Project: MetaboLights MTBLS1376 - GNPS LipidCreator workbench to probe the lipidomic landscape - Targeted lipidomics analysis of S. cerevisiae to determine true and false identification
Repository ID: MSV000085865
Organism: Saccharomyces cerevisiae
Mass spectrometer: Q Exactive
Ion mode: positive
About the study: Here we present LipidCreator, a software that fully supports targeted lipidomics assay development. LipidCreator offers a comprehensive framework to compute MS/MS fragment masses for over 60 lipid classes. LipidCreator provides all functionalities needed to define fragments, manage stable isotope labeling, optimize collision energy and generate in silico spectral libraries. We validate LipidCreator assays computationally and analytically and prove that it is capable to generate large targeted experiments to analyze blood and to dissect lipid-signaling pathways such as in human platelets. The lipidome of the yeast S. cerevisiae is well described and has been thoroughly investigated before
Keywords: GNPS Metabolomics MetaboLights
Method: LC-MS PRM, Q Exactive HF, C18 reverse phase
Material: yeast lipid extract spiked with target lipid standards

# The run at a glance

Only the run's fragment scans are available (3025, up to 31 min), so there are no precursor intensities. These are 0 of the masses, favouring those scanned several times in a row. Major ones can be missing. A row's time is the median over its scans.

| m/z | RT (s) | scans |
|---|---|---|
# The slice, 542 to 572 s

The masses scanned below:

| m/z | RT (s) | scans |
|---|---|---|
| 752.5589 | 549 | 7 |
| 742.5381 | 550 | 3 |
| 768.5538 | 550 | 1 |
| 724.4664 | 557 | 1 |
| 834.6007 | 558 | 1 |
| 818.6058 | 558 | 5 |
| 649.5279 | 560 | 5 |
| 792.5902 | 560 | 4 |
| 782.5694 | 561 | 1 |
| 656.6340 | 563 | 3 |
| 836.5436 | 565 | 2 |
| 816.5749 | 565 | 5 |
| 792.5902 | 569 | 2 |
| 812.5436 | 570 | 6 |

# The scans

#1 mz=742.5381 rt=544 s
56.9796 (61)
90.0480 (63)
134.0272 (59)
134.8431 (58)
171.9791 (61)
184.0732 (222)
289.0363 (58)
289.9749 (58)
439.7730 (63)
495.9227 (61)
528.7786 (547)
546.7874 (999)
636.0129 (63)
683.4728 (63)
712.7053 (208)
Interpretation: Ion formula probably C41H77NO8P+. Some main peaks are unassigned, so the spectrum may be mixed.

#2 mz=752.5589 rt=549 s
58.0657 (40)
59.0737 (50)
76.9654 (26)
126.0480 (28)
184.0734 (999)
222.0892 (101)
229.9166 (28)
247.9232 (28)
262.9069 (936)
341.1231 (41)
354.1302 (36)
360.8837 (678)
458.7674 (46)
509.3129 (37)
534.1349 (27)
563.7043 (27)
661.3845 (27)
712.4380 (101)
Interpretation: Ion formula probably C43H79NO7P+. Some main peaks are unassigned, so the spectrum may be mixed.

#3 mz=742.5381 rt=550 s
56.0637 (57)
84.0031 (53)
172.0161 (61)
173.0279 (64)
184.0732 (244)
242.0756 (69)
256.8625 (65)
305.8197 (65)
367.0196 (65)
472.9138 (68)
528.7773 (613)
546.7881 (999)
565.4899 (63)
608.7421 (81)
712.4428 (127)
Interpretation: Ion formula probably C41H77NO8P+. A better scan would help confirm this. Some main peaks are unassigned, so the spectrum may be mixed.

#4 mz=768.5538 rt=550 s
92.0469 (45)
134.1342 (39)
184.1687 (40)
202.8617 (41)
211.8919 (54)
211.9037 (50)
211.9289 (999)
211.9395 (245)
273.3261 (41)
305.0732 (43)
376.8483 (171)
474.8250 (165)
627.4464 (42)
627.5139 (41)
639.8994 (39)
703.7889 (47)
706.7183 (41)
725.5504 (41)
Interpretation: Ion formula probably C43H79NO8P+. A better scan would help confirm this. Some main peaks are unassigned, so the spectrum may be mixed.

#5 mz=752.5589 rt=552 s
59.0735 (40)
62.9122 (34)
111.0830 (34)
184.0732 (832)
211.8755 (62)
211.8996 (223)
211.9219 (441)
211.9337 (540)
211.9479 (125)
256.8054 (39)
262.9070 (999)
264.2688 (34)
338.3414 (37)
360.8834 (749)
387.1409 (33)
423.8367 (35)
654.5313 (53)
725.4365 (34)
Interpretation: Ion formula probably C43H79NO7P+. A better scan would help confirm this. Some main peaks are unassigned, so the spectrum may be mixed.

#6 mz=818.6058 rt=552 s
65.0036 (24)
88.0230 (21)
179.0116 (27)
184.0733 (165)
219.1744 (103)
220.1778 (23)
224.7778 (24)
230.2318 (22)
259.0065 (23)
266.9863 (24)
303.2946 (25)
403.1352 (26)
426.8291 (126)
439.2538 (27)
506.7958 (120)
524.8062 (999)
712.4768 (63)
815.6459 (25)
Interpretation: Ion formula probably C48H85NO7P+. This spectrum alone may not be enough to confirm it. Some main peaks are unassigned, so the spectrum may be mixed.

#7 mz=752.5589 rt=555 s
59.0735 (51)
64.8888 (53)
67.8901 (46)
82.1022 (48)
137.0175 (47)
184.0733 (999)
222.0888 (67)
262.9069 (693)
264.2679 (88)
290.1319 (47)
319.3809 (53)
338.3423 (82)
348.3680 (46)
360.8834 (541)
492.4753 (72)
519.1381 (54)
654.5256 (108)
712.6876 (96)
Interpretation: Ion formula probably C43H79NO7P+. A better scan would help confirm this. Some main peaks are unassigned, so the spectrum may be mixed.

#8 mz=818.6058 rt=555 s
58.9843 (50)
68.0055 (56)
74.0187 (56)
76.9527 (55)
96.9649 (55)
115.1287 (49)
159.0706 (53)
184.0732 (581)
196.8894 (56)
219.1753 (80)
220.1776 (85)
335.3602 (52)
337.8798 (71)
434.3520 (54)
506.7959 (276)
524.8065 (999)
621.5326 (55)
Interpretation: ether phosphatidylcholine; PC O-40:7; C48H84NO7P; [M+H]+.
Fragment ions:
219.1753 C15H23O+

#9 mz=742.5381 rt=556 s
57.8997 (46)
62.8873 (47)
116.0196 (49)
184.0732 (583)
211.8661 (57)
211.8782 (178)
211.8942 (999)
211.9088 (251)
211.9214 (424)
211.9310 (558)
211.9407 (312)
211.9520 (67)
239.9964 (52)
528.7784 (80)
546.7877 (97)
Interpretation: Ion formula probably C41H77NO8P+. Some main peaks are unassigned, so the spectrum may be mixed.

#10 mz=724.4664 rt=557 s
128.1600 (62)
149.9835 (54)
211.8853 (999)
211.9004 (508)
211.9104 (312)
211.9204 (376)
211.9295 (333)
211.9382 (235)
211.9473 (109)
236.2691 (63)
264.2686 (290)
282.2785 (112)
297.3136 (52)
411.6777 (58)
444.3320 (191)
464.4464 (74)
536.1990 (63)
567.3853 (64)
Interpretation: Ion formula probably C36H70NO11S+. A better scan would help confirm this. Some main peaks are unassigned, so the spectrum may be mixed.

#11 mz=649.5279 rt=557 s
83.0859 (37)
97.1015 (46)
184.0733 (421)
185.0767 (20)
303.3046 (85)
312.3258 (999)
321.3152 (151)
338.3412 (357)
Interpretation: Ion C35H74N2O6P+, likely [M+H]+ of C35H73N2O6P; structure open. Estimated probability 0.88.
Fragment ions:
338.3412 C22H44NO+
321.3152 C22H41O+
312.3258 C20H42NO+
303.3046 C22H39+
97.1015 C7H13+

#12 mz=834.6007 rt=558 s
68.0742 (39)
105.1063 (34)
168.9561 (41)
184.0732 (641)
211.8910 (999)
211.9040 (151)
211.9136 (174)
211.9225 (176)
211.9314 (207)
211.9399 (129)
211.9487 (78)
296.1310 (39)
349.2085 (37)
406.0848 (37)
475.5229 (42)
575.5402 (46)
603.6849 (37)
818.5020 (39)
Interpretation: Level 3: PC 40:6 | C48H84NO8P | [M+H]+.
Fragment ions:
575.5402 C38H71O3+
475.5229 C34H67+

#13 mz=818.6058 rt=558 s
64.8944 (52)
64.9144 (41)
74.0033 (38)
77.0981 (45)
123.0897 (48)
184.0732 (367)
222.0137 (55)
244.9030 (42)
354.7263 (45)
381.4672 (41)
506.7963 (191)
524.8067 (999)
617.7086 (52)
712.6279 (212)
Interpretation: Ion formula probably C48H85NO7P+. This spectrum alone may not be enough to confirm it. Some main peaks are unassigned, so the spectrum may be mixed.

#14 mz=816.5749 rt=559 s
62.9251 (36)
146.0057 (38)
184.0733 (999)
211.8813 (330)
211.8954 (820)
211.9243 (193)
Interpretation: Ion formula probably C44H83NO10P+. A better scan would help confirm this. Some main peaks are unassigned, so the spectrum may be mixed.

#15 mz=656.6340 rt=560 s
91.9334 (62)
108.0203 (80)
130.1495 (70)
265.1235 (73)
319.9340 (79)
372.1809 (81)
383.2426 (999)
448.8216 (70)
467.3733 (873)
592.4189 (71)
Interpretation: Likely inorganic or metal-containing ion. A better scan would help confirm this. Estimated probability 0.78.

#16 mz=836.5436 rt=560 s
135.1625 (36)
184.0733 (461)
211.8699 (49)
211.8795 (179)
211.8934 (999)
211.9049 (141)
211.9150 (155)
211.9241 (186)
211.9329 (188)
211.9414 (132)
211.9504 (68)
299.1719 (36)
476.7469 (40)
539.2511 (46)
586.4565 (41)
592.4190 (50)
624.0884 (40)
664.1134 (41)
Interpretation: Ion formula probably C46H79NO10P+. A better scan would help confirm this. Some main peaks are unassigned, so the spectrum may be mixed.

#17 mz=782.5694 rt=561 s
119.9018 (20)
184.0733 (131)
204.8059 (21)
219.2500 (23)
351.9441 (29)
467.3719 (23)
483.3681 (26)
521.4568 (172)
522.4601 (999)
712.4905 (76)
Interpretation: Ion formula C44H81NO8P+; adduct and structure open.

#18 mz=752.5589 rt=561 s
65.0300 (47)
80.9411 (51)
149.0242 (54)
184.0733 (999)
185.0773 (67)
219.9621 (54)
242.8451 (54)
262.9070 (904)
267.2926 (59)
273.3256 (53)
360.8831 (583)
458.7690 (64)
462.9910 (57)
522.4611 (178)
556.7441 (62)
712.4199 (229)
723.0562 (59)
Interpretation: Ion formula probably C43H79NO7P+. A better scan would help confirm this. Some main peaks are unassigned, so the spectrum may be mixed.

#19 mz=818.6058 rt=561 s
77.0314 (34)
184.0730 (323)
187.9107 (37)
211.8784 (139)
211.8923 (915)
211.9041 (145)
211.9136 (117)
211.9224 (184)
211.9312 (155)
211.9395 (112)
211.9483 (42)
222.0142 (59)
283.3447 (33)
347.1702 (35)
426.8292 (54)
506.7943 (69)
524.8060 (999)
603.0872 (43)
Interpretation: Ion formula probably C48H85NO7P+. A better scan would help confirm this. Some main peaks are unassigned, so the spectrum may be mixed.

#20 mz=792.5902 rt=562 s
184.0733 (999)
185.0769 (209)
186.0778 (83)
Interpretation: Ion C46H83NO7P+, likely [M+H]+ of C46H82NO7P; structure open. Estimated probability 0.88. Class: Glycerophospholipids.

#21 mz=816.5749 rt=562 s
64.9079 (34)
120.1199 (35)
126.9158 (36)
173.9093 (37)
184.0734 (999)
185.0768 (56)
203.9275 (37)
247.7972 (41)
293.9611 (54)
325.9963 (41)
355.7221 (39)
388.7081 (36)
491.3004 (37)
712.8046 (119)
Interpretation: Likely the lipid PC 36:3;O2 (C44H82NO10P, [M+H]+). Estimated probability 0.74.

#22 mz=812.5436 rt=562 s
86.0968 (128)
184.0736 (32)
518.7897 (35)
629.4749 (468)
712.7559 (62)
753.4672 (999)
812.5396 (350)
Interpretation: Ion formula probably C44H79NO10P+. This spectrum alone may not be enough to confirm it.

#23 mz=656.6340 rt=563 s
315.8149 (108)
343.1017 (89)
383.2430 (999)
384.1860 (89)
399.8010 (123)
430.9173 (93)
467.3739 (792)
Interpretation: Likely inorganic or metal-containing ion. A better scan would help confirm this. Estimated probability 0.78.

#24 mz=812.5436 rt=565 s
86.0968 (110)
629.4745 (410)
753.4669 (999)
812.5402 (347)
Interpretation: Ion formula probably C44H79NO10P+. This spectrum alone may not be enough to confirm it.

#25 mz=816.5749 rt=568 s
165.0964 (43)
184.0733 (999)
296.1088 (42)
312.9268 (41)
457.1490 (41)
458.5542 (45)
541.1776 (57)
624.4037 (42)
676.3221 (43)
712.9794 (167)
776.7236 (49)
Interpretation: A weak lead: PC 36:3;O2, C44H82NO10P, [M+H]+. Estimated probability 0.69.

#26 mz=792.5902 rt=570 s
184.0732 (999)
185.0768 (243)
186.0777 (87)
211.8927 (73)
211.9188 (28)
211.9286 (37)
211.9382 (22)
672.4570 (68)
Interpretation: ether phosphatidylcholine; PC O-38:6; C46H82NO7P; [M+H]+.

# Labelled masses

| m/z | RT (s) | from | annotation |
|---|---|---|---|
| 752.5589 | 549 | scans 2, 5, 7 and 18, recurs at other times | tentatively C43H79NO7P+ (the spectrum may be mixed) (perhaps background, or a peak's tail) |
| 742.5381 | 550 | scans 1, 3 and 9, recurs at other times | tentatively C41H77NO8P+ (the spectrum may be mixed) (perhaps background, or a peak's tail) |
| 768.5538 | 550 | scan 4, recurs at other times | tentatively C43H79NO8P+ (the spectrum may be mixed) (perhaps background, or a peak's tail) |
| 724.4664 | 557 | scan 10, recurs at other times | tentatively C36H70NO11S+ (the spectrum may be mixed) (perhaps background, or a peak's tail) |
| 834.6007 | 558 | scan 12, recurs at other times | PC 40:6, C48H84NO8P [M+H]+ (perhaps background, or a peak's tail) |
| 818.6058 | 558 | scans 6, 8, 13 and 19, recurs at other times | PC O-40:7, C48H84NO7P [M+H]+ (perhaps background, or a peak's tail) |
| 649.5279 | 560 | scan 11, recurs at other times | probably C35H73N2O6P [M+H]+ (perhaps background, or a peak's tail) |
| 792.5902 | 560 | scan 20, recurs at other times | probably C46H82NO7P [M+H]+ (perhaps background, or a peak's tail) |
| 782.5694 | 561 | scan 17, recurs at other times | probably C44H81NO8P+ (perhaps background, or a peak's tail) |
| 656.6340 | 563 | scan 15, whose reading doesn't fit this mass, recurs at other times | unknown (perhaps background, or a peak's tail) |
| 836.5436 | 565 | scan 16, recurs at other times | tentatively C46H79NO10P+ (the spectrum may be mixed) (perhaps background, or a peak's tail) |
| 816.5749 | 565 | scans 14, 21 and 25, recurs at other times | likely PC 36:3;O2, C44H82NO10P [M+H]+ (perhaps background, or a peak's tail) |
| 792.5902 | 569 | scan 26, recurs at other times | PC O-38:6, C46H82NO7P [M+H]+ (perhaps background, or a peak's tail) |
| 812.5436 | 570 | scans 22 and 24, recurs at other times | tentatively C44H79NO10P+ (perhaps background, or a peak's tail) |